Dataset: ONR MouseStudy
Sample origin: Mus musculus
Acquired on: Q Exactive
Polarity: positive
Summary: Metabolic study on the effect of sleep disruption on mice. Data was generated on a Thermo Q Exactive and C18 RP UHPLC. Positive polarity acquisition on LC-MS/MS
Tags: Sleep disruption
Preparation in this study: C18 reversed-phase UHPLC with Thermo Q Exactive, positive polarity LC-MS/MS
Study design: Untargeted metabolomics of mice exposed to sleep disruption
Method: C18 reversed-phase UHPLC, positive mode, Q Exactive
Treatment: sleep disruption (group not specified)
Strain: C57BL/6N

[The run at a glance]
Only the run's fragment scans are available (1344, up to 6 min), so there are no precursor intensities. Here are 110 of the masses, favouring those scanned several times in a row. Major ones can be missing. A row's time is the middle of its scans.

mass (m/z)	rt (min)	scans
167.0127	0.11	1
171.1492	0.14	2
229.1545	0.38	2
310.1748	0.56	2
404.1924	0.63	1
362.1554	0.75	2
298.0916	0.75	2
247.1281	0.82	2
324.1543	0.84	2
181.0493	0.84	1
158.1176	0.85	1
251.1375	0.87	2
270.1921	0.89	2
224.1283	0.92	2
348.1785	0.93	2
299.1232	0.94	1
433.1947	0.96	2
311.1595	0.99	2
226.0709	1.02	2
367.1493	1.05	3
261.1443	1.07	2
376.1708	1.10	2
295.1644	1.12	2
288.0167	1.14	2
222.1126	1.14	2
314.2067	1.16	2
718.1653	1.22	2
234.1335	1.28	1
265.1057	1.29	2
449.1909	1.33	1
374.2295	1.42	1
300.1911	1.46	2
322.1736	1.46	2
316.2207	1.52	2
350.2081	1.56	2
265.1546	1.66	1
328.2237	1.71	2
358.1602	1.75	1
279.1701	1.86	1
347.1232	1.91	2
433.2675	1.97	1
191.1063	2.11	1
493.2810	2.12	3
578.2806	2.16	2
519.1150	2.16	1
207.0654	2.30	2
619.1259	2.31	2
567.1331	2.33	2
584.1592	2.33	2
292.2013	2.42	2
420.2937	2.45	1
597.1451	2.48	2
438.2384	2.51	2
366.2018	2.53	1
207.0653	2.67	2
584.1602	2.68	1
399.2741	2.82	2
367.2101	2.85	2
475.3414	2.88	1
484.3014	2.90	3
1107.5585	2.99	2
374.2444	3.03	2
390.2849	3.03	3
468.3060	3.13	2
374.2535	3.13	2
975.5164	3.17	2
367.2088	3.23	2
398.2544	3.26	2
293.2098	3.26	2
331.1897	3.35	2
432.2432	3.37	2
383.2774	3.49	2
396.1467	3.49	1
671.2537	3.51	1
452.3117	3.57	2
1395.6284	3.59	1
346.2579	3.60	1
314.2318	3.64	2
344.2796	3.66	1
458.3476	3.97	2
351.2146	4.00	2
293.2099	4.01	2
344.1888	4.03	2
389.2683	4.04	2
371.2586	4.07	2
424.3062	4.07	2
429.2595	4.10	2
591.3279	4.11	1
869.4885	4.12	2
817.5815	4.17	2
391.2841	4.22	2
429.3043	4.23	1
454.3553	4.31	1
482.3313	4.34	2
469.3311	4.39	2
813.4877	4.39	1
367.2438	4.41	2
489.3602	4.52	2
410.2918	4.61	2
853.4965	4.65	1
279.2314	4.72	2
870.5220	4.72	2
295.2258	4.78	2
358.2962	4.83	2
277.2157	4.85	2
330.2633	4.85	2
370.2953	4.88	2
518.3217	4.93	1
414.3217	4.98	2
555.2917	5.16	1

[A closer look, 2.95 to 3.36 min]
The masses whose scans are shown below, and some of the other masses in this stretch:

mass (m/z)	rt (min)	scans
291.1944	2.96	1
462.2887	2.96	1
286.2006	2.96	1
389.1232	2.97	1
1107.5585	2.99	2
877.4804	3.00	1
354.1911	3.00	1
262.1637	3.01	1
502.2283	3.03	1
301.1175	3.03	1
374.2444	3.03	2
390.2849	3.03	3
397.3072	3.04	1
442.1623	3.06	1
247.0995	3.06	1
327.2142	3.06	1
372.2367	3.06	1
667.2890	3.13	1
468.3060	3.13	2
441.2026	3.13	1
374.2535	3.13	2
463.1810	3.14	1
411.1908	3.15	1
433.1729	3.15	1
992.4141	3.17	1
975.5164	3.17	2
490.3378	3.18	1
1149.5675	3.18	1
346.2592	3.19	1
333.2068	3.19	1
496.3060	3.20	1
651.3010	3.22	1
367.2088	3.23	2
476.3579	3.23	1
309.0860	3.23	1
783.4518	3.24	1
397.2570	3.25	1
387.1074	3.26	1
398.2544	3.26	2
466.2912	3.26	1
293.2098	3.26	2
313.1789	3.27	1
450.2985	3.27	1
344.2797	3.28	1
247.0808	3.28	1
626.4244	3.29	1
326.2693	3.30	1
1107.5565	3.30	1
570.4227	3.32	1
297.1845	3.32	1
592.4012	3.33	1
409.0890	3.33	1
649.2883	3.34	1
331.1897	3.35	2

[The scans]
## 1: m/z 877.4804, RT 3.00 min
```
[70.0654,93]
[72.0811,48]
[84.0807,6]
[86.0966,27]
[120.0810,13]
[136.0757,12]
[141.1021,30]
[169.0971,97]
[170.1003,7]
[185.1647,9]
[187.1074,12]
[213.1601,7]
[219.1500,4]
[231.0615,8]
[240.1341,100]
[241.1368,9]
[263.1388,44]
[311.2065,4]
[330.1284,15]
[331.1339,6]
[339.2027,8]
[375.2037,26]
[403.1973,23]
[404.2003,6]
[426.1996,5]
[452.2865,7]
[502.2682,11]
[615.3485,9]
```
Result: Likely formula C45H64N8O10 ([M+H]+, ion C45H65N8O10+). Confidence 0.80.
Peak assignments: 263.1388: C14H19N2O3+ | 240.1341: C11H18N3O3+ | 213.1601: C11H21N2O2+ | 187.1074: C8H15N2O3+ | 185.1647: C10H21N2O+ | 169.0971: C8H13N2O2+ | 141.1021: C7H13N2O+ | 136.0757: C8H10NO+ | 120.0810: C8H10N+ | 86.0966: C5H12N+ | 84.0807: C5H10N+ | 72.0811: C4H10N+ | 70.0654: C4H8N+

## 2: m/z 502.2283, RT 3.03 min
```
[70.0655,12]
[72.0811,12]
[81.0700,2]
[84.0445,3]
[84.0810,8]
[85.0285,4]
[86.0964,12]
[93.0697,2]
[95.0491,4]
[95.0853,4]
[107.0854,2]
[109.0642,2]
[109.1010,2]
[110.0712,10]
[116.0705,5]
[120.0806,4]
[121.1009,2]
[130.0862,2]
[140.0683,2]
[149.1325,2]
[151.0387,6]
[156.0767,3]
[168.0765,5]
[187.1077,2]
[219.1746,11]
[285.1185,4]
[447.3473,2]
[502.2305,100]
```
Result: Ion formula probably C24H32N5O7+. This spectrum alone may not be enough to confirm it. Confidence 0.59.
Peak assignments: 502.2305: C24H32N5O7+ precursor | 285.1185: C11H17N4O5+ | 219.1746: C15H23O+ | 187.1077: C8H15N2O3+ | 168.0765: C7H10N3O2+ | 156.0767: C6H10N3O2+ | 151.0387: C8H7O3+ | 149.1325: C11H17+ | 140.0683: C5H8N4O+• | 130.0862: C6H12NO2+ | 121.1009: C9H13+ | 120.0806: C8H10N+ | 116.0705: C5H10NO2+ | 110.0712: C5H8N3+ | 109.1010: C8H13+ | 109.0642: C7H9O+ | 107.0854: C8H11+ | 95.0853: C7H11+ | 95.0491: C6H7O+ | 93.0697: C7H9+ | 86.0964: C5H12N+ | 85.0285: C4H5O2+ | 84.0810: C5H10N+ | 84.0445: C4H6NO+ | 81.0700: C6H9+ | 72.0811: C4H10N+ | 70.0655: C4H8N+

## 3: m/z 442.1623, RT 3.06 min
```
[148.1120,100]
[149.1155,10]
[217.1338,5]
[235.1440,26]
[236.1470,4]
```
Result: Fragments with one fitting formula: 148.1120 C10H14N+.

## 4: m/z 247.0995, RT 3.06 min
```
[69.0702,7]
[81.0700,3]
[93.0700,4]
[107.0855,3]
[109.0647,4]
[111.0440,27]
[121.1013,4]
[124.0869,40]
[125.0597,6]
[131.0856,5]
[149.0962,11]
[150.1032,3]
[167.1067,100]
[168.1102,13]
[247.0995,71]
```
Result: Ion formula probably C11H19O4S+. Confidence 0.62.
Peak assignments: 247.0995: C11H19O4S+ precursor | 167.1067: C10H15O2+ loss of CH4O2S | 149.0962: C10H13O+ | 131.0856: C10H11+ | 125.0597: C7H9O2+ | 111.0440: C6H7O2+ | 69.0702: C5H9+

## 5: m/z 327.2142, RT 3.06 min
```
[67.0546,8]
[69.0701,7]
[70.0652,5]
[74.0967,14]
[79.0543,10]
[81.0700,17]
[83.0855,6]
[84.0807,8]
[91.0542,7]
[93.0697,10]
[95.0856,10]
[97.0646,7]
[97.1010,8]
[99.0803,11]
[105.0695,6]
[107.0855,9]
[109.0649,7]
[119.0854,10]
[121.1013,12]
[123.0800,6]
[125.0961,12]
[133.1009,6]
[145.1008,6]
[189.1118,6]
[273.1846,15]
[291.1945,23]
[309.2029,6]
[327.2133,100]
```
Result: Losses from the precursor: H2O to 309.2029, 2 H2O to 291.1945. Fragments with one fitting formula: 145.1008 C11H13+, 133.1009 C10H13+, 125.0961 C8H13O+, 121.1013 C9H13+, 119.0854 C9H11+, 109.0649 C7H9O+, 107.0855 C8H11+, 105.0695 C8H9+, 97.1010 C7H13+, 95.0856 C7H11+, 93.0697 C7H9+, 91.0542 C7H7+, 84.0807 C5H10N+, 83.0855 C6H11+, 81.0700 C6H9+, 79.0543 C6H7+, 74.0967 C4H12N+, 70.0652 C4H8N+, 69.0701 C5H9+, 67.0546 C5H7+. Commonly read as 91.0542 (benzyl or tropylium), 84.0807 (lysine or pipecolate immonium), 70.0652 (proline immonium), though other structures fit.

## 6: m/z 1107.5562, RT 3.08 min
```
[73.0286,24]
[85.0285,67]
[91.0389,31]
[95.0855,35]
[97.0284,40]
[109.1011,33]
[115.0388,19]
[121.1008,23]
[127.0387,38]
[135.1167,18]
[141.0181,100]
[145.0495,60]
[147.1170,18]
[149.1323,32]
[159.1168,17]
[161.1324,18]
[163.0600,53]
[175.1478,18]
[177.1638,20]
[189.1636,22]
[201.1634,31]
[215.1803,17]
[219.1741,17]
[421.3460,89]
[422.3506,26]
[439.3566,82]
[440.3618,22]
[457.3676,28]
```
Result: Tentatively CC1(C)CC2C3=CCC4C5(C)CCC(OC6OC(C(=O)O)C(O)C(O)C6OC6OC(CO)C(O)C(O)C6OC6OC(CO)C(O)C(O)C6O)C(C)(CO)C5CCC4(C)C3(C)CCC2(C)C(OC2OCC(O)C(O)C2O)C1O or a related isomer (C53H86O24, [M+H]+). Confidence 0.53.
Peak assignments: 457.3676: C30H49O3+ | 439.3566: C30H47O2+ | 421.3460: C30H45O+ | 219.1741: C15H23O+ | 215.1803: C16H23+ | 201.1634: C15H21+ | 189.1636: C14H21+ | 177.1638: C13H21+ | 175.1478: C13H19+ | 163.0600: C6H11O5+ | 161.1324: C12H17+ | 159.1168: C12H15+ | 149.1323: C11H17+ | 147.1170: C11H15+ | 145.0495: C6H9O4+ | 141.0181: C6H5O4+ | 135.1167: C10H15+ | 127.0387: C6H7O3+ | 121.1008: C9H13+ | 115.0388: C5H7O3+ | 109.1011: C8H13+ | 97.0284: C5H5O2+ | 95.0855: C7H11+ | 91.0389: C3H7O3+ | 85.0285: C4H5O2+ | 73.0286: C3H5O2+

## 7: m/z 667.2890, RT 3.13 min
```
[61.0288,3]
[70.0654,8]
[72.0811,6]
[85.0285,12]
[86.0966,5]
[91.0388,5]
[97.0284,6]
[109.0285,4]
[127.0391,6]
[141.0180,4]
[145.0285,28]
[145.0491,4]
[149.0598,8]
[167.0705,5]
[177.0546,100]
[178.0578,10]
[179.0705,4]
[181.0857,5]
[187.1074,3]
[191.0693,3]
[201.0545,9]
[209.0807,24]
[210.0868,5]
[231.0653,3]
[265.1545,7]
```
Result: Ion formula probably C35H43N2O11+. A better scan would help confirm this. Confidence 0.70.
Peak assignments: 265.1545: C14H21N2O3+ | 209.0807: C11H13O4+ | 201.0545: C12H9O3+ | 181.0857: C10H13O3+ | 177.0546: C10H9O3+ | 167.0705: C9H11O3+ | 149.0598: C9H9O2+ | 145.0491: C6H9O4+ | 145.0285: C9H5O2+ | 127.0391: C6H7O3+ | 97.0284: C5H5O2+ | 91.0388: C3H7O3+ | 86.0966: C5H12N+ | 85.0285: C4H5O2+ | 72.0811: C4H10N+ | 70.0654: C4H8N+

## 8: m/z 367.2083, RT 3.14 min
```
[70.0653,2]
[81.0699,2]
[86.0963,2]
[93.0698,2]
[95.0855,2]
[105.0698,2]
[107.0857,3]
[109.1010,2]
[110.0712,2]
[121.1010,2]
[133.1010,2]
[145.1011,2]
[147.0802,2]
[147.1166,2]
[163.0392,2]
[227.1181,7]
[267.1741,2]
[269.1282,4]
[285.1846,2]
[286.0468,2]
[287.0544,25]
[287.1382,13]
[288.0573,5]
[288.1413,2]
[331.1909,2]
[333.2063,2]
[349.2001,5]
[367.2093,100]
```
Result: Ion formula probably C18H32NaO6+. A better scan would help confirm this.

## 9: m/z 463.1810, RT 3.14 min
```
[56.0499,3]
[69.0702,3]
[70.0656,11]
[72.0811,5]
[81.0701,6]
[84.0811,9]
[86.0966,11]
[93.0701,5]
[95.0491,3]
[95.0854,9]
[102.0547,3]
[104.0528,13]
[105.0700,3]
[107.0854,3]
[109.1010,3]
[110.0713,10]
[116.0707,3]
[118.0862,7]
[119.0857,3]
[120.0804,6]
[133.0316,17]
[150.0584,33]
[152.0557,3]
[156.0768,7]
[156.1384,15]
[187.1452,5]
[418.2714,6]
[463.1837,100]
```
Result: Ion formula probably C24H28N2NaO6+. A better scan would help confirm this. Confidence 0.69.
Peak assignments: 463.1837: C24H28N2NaO6+ precursor | 156.1384: C9H18NO+ | 152.0557: C4H10NO5+ | 120.0804: C8H10N+ | 119.0857: C9H11+ | 118.0862: C5H12NO2+ | 116.0707: C5H10NO2+ | 109.1010: C8H13+ | 107.0854: C8H11+ | 105.0700: C8H9+ | 102.0547: C4H8NO2+ | 95.0854: C7H11+ | 95.0491: C6H7O+ | 93.0701: C7H9+ | 86.0966: C5H12N+ | 84.0811: C5H10N+ | 81.0701: C6H9+ | 72.0811: C4H10N+ | 70.0656: C4H8N+ | 69.0702: C5H9+ | 56.0499: C3H6N+

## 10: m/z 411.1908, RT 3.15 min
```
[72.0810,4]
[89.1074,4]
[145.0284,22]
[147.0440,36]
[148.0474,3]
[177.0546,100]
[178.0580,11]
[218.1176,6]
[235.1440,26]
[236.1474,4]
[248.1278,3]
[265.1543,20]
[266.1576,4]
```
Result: Likely COc1cc(C=CC(=O)NCCCCNC(=O)C=Cc2ccc(O)cc2)ccc1O (C23H26N2O5, [M+H]+). Confidence 0.72.
Peak assignments: 265.1543: C14H21N2O3+ | 235.1440: C13H19N2O2+ | 218.1176: C13H16NO2+ | 177.0546: C10H9O3+ feruloyl acylium | 147.0440: C9H7O2+ coumaroyl acylium | 145.0284: C9H5O2+ | 89.1074: C4H13N2+
Structure candidates for C23H26N2O5 [M+H]+, most likely first: 72% COc1cc(C=CC(=O)NCCCCNC(=O)C=Cc2ccc(O)cc2)ccc1O | 4% Coumaroyl feruloylputrescine, COc1cc(C=CC(=O)N(CCCCN)C(=O)C=Cc2ccc(O)cc2)ccc1O | 24% not listed

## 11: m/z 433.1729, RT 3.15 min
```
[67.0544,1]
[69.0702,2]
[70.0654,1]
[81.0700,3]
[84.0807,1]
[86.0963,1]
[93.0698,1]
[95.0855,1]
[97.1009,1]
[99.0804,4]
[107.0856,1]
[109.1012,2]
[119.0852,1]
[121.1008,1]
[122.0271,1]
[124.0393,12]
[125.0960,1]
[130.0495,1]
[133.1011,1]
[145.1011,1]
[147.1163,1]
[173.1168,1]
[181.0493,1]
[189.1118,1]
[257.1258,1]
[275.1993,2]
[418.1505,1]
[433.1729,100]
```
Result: Appears at about the same time as scan 10, and the two masses fit one molecule, C23H26N2O5, as [M+H]+ there and [M+Na]+ here. Tentatively COc1cc(C=CC(=O)NCCCCNC(=O)C=Cc2ccc(O)cc2)ccc1O (C23H26N2O5, [M+Na]+). Another ion of the same compound would help confirm this. Confidence 0.66.
Peak assignments: 433.1729: C23H26N2NaO5+ precursor | 257.1258: C13H18N2NaO2+ | 189.1118: C9H17O4+ | 181.0493: C9H9O4+ | 173.1168: C9H17O3+ | 147.1163: C11H15+ | 145.1011: C11H13+ | 133.1011: C10H13+ | 130.0495: C5H8NO3+ | 125.0960: C8H13O+ | 124.0393: C6H6NO2+ | 121.1008: C9H13+ | 119.0852: C9H11+ | 109.1012: C8H13+ | 107.0856: C8H11+ | 99.0804: C6H11O+ | 97.1009: C7H13+ | 95.0855: C7H11+ | 93.0698: C7H9+ | 86.0963: C5H12N+ | 84.0807: C5H10N+ | 81.0700: C6H9+ | 70.0654: C4H8N+ | 69.0702: C5H9+ | 67.0544: C5H7+

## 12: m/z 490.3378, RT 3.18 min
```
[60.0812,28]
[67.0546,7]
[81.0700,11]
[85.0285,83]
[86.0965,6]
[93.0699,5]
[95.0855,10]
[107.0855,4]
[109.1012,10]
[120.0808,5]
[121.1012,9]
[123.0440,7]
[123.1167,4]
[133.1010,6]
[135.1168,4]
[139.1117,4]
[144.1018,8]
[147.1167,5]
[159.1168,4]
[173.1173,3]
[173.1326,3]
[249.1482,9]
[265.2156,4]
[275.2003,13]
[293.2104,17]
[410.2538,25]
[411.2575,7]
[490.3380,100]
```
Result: Tentatively the lipid CAR 18:1;O4 (C25H47NO8, [M+H]+). Confidence 0.86.
Peak assignments: 490.3380: C25H48NO8+ precursor | 410.2538: C22H36NO6+ | 265.2156: C17H29O2+ | 249.1482: C15H21O3+ | 173.1326: C13H17+ | 173.1173: C9H17O3+ | 159.1168: C12H15+ | 147.1167: C11H15+ | 144.1018: C7H14NO2+ | 139.1117: C9H15O+ | 135.1168: C10H15+ | 133.1010: C10H13+ | 123.1167: C9H15+ | 123.0440: C7H7O2+ | 121.1012: C9H13+ | 120.0808: C8H10N+ | 109.1012: C8H13+ | 107.0855: C8H11+ | 95.0855: C7H11+ | 93.0699: C7H9+ | 86.0965: C5H12N+ | 85.0285: C4H5O2+ | 81.0700: C6H9+ | 67.0546: C5H7+ | 60.0812: C3H10N+

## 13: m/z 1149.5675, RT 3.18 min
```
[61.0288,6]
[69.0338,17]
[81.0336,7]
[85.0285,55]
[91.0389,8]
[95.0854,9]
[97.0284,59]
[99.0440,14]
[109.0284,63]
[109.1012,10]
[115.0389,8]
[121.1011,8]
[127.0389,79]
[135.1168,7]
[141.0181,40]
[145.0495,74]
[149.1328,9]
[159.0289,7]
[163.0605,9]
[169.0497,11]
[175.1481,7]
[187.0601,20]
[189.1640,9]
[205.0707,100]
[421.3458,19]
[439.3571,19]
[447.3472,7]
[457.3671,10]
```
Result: Tentatively CC(=O)OC1CC(C)(C)CC2C3=CCC4C5(C)CCC(OC6OC(C(=O)O)C(O)C(OC7OCC(O)C(O)C7OC7OC(CO)C(O)C(O)C7O)C6OC6OC(CO)C(O)C(O)C6O)C(C)(C)C5CCC4(C)C3(C)CC(O)C12CO or a related isomer (C55H88O25, [M+H]+). Confidence 0.51.
Peak assignments: 457.3671: C30H49O3+ | 447.3472: C28H47O4+ | 439.3571: C30H47O2+ | 421.3458: C30H45O+ | 205.0707: C8H13O6+ | 189.1640: C14H21+ | 187.0601: C8H11O5+ | 175.1481: C13H19+ | 169.0497: C8H9O4+ | 163.0605: C6H11O5+ | 159.0289: C6H7O5+ | 149.1328: C11H17+ | 145.0495: C6H9O4+ | 141.0181: C6H5O4+ | 135.1168: C10H15+ | 127.0389: C6H7O3+ | 121.1011: C9H13+ | 115.0389: C5H7O3+ | 109.1012: C8H13+ | 109.0284: C6H5O2+ | 99.0440: C5H7O2+ | 97.0284: C5H5O2+ | 95.0854: C7H11+ | 91.0389: C3H7O3+ | 85.0285: C4H5O2+ | 81.0336: C5H5O+ | 69.0338: C4H5O+ | 61.0288: C2H5O2+

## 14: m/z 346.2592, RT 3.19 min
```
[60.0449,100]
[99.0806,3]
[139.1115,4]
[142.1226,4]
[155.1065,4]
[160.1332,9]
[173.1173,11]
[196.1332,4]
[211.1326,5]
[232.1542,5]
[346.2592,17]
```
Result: Ion formula probably C18H36NO5+. A better scan would help confirm this. Confidence 0.69.
Peak assignments: 346.2592: C18H36NO5+ precursor | 232.1542: C11H22NO4+ | 173.1173: C9H17O3+ | 160.1332: C8H18NO2+ | 155.1065: C9H15O2+ | 142.1226: C8H16NO+ | 60.0449: C2H6NO+

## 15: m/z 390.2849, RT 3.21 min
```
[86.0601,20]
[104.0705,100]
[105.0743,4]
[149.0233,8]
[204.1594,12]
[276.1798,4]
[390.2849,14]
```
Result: Ion formula probably C20H40NO6+. A better scan would help confirm this. Confidence 0.72.
Peak assignments: 390.2849: C20H40NO6+ precursor | 276.1798: C13H26NO5+ | 204.1594: C10H22NO3+ | 149.0233: C8H5O3+

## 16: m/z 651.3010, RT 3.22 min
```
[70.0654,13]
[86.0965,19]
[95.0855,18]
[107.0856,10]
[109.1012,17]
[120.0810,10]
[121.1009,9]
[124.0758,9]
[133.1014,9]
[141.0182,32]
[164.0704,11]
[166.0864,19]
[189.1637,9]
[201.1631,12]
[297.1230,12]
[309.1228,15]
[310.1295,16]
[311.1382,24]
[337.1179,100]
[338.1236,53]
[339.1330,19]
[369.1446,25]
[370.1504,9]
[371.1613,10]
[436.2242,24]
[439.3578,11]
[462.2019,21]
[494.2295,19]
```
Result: Fragments with one fitting formula: 133.1014 C10H13+, 124.0758 C7H10NO+, 121.1009 C9H13+, 120.0810 C8H10N+, 109.1012 C8H13+, 107.0856 C8H11+, 95.0855 C7H11+, 86.0965 C5H12N+, 70.0654 C4H8N+. Commonly read as 86.0965 (leucine or isoleucine immonium), though other structures fit.

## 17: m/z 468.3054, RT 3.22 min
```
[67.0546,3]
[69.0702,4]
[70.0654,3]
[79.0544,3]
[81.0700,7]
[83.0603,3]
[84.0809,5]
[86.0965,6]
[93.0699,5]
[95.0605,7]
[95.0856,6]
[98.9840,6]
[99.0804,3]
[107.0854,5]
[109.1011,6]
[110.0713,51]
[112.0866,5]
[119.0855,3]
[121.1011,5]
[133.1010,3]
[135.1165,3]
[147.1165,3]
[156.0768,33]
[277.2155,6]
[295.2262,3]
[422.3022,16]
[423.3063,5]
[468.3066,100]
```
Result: Ion formula probably C24H42N3O6+. Confidence 0.80.
Peak assignments: 468.3066: C24H42N3O6+ precursor | 422.3022: C23H40N3O4+ loss of CH2O2 | 295.2262: C18H31O3+ | 277.2155: C18H29O2+ | 156.0768: C6H10N3O2+ | 147.1165: C11H15+ | 135.1165: C10H15+ | 133.1010: C10H13+ | 121.1011: C9H13+ | 119.0855: C9H11+ | 112.0866: C5H10N3+ | 110.0713: C5H8N3+ | 109.1011: C8H13+ | 107.0854: C8H11+ | 99.0804: C6H11O+ | 95.0856: C7H11+ | 95.0605: C5H7N2+ | 93.0699: C7H9+ | 86.0965: C5H12N+ | 84.0809: C5H10N+ | 83.0603: C4H7N2+ | 81.0700: C6H9+ | 79.0544: C6H7+ | 70.0654: C4H8N+ | 69.0702: C5H9+ | 67.0546: C5H7+
Structure candidates for C24H41N3O6 [M+H]+, most likely first: 11% CCCCCCCCC1OOC(CCCCCCCC(=O)NC(Cc2cnc[nH]2)C(=O)O)O1 (in silico) | 89% not listed

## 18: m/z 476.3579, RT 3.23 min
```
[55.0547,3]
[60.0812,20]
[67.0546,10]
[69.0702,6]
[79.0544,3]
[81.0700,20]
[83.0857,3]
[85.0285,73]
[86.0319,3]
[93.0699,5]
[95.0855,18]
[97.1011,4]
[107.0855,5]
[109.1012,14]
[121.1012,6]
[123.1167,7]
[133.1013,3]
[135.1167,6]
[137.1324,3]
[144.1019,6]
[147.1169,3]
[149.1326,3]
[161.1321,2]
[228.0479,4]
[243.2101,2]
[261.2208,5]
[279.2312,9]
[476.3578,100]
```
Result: Tentatively the lipid CAR 18:0;O3 (C25H49NO7, [M+H]+). Confidence 0.81.
Peak assignments: 476.3578: C25H50NO7+ precursor | 261.2208: C18H29O+ | 147.1169: C11H15+ | 144.1019: C7H14NO2+ | 135.1167: C10H15+ | 133.1013: C10H13+ | 123.1167: C9H15+ | 121.1012: C9H13+ | 109.1012: C8H13+ | 107.0855: C8H11+ | 97.1011: C7H13+ | 95.0855: C7H11+ | 93.0699: C7H9+ | 85.0285: C4H5O2+ | 83.0857: C6H11+ | 81.0700: C6H9+ | 79.0544: C6H7+ | 69.0702: C5H9+ | 67.0546: C5H7+ | 60.0812: C3H10N+

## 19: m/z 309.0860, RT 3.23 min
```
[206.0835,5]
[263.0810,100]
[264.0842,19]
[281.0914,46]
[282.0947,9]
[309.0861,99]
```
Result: Likely Flazin, O=C(O)c1cc2c([nH]c3ccccc32)c(-c2ccc(CO)o2)n1 (C17H12N2O4, [M+H]+). Confidence 0.75.
Peak assignments: 309.0861: C17H13N2O4+ precursor | 281.0914: C16H13N2O3+ loss of CO | 263.0810: C16H11N2O2+ loss of CH2O2
Structure candidates for C17H12N2O4 [M+H]+, most likely first: 75% Flazin, O=C(O)c1cc2c([nH]c3ccccc32)c(-c2ccc(CO)o2)n1 | 25% not listed

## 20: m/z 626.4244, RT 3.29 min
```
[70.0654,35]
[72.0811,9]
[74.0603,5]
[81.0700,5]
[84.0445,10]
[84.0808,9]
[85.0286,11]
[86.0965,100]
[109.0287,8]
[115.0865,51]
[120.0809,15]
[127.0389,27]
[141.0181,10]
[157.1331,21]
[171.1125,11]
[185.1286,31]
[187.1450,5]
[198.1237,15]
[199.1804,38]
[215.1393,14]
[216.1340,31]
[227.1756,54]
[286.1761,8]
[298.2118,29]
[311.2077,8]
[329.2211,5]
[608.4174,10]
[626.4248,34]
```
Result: Likely formula C30H55N7O7 ([M+H]+, ion C30H56N7O7+). Confidence 0.97.
Peak assignments: 626.4248: C30H56N7O7+ precursor | 298.2118: C15H28N3O3+ | 227.1756: C12H23N2O2+ | 216.1340: C9H18N3O3+ | 215.1393: C10H19N2O3+ | 199.1804: C11H23N2O+ | 198.1237: C9H16N3O2+ | 187.1450: C9H19N2O2+ | 185.1286: C9H17N2O2+ | 171.1125: C8H15N2O2+ | 157.1331: C8H17N2O+ | 141.0181: C6H5O4+ | 127.0389: C6H7O3+ | 120.0809: C8H10N+ | 115.0865: C5H11N2O+ | 109.0287: C6H5O2+ | 86.0965: C5H12N+ | 85.0286: C4H5O2+ | 84.0808: C5H10N+ | 84.0445: C4H6NO+ | 81.0700: C6H9+ | 74.0603: C3H8NO+ | 72.0811: C4H10N+ | 70.0654: C4H8N+

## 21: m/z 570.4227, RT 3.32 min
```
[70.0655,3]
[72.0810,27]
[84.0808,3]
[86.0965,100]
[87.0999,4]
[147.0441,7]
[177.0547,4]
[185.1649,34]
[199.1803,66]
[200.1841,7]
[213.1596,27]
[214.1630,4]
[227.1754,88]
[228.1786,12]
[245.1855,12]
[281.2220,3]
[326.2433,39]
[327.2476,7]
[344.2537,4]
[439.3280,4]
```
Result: Likely formula C29H55N5O6 ([M+H]+, ion C29H56N5O6+). Confidence 0.99.
Peak assignments: 439.3280: C23H43N4O4+ | 344.2537: C17H34N3O4+ | 326.2433: C17H32N3O3+ | 245.1855: C12H25N2O3+ | 227.1754: C12H23N2O2+ | 213.1596: C11H21N2O2+ | 199.1803: C11H23N2O+ | 185.1649: C10H21N2O+ | 177.0547: C10H9O3+ | 147.0441: C9H7O2+ | 86.0965: C5H12N+ | 72.0810: C4H10N+

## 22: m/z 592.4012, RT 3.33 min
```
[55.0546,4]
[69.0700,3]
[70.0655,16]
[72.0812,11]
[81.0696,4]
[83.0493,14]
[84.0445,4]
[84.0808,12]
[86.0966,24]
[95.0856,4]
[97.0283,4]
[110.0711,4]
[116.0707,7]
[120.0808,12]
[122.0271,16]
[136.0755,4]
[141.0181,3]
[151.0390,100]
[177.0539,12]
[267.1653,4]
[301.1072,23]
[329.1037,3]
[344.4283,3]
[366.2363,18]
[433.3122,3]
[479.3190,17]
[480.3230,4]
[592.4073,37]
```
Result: Likely formula C29H55N5O6 ([M+Na]+, ion C29H55N5NaO6+). Another ion of the same compound would help confirm this. Confidence 0.91.
Peak assignments: 592.4073: C29H55N5NaO6+ precursor | 479.3190: C23H44N4NaO5+ | 177.0539: C10H9O3+ | 151.0390: C8H7O3+ | 120.0808: C8H10N+ | 116.0707: C5H10NO2+ | 95.0856: C7H11+ | 86.0966: C5H12N+ | 84.0808: C5H10N+ | 83.0493: C5H7O+ | 81.0696: C6H9+ | 72.0812: C4H10N+ | 70.0655: C4H8N+ | 55.0546: C4H7+

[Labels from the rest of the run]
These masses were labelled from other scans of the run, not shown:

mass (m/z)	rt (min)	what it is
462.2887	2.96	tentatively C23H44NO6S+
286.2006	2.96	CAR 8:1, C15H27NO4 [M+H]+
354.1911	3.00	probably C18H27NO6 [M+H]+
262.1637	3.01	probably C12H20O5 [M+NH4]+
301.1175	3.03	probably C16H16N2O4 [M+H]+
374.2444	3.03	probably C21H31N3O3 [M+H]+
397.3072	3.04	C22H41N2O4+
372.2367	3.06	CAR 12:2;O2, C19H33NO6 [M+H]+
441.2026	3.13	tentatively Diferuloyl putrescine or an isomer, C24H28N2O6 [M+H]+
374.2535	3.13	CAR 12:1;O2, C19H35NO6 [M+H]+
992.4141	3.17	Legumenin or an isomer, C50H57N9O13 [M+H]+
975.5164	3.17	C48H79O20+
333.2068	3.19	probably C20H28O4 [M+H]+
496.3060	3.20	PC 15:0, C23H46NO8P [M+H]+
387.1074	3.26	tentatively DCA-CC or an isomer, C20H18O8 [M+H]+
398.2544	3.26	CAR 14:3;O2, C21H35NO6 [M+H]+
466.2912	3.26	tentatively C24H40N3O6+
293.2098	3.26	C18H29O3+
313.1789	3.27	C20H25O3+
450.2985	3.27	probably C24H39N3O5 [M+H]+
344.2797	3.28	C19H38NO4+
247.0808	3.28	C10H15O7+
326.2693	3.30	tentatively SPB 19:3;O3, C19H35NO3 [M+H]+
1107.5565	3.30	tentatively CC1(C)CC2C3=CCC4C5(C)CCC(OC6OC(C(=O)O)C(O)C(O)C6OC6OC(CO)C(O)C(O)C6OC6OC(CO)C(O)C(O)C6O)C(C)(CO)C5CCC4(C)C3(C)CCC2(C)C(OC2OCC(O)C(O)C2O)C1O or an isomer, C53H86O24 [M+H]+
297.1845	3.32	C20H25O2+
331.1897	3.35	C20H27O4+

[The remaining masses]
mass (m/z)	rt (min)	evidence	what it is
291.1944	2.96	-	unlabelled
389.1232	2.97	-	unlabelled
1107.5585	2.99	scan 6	tentatively CC1(C)CC2C3=CCC4C5(C)CCC(OC6OC(C(=O)O)C(O)C(O)C6OC6OC(CO)C(O)C(O)C6OC6OC(CO)C(O)C(O)C6O)C(C)(CO)C5CCC4(C)C3(C)CCC2(C)C(OC2OCC(O)C(O)C2O)C1O or an isomer, C53H86O24 [M+H]+
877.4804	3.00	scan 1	probably C45H64N8O10 [M+H]+
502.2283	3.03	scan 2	tentatively C24H32N5O7+
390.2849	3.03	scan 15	tentatively C20H40NO6+
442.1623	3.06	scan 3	unlabelled
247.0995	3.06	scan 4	tentatively C11H19O4S+
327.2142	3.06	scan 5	unlabelled
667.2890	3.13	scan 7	tentatively C35H43N2O11+
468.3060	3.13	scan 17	tentatively C24H42N3O6+
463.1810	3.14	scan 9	tentatively C24H28N2NaO6+
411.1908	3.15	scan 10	likely COc1cc(C=CC(=O)NCCCCNC(=O)C=Cc2ccc(O)cc2)ccc1O, C23H26N2O5 [M+H]+
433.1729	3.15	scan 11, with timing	probably [M+Na]+ of the molecule that gives 411.1908 (C23H26N2O5)
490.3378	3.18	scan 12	tentatively CAR 18:1;O4, C25H47NO8 [M+H]+
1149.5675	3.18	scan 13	tentatively CC(=O)OC1CC(C)(C)CC2C3=CCC4C5(C)CCC(OC6OC(C(=O)O)C(O)C(OC7OCC(O)C(O)C7OC7OC(CO)C(O)C(O)C7O)C6OC6OC(CO)C(O)C(O)C6O)C(C)(C)C5CCC4(C)C3(C)CC(O)C12CO or an isomer, C55H88O25 [M+H]+
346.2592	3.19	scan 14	tentatively C18H36NO5+
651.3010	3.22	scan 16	unlabelled
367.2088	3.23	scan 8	tentatively C18H32NaO6+
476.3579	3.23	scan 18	tentatively CAR 18:0;O3, C25H49NO7 [M+H]+
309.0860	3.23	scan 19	likely Flazin, C17H12N2O4 [M+H]+
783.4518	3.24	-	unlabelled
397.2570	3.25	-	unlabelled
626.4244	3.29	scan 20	probably C30H55N7O7 [M+H]+
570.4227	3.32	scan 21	probably C29H55N5O6 [M+H]+
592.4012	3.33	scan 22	probably C29H55N5O6 [M+Na]+
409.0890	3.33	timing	probably [M+Na]+ of the molecule that gives 387.1074 (tentatively DCA-CC or an isomer)
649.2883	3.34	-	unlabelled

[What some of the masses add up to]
- At 3.15 min, 2 masses probably come from one molecule, likely COc1cc(C=CC(=O)NCCCCNC(=O)C=Cc2ccc(O)cc2)ccc1O (C23H26N2O5): 411.1908 [M+H]+ and 433.1729 [M+Na]+.
- At 3.26 min, 2 masses probably come from one molecule, tentatively DCA-CC or an isomer (C20H18O8): 387.1074 [M+H]+ and 409.0890 [M+Na]+.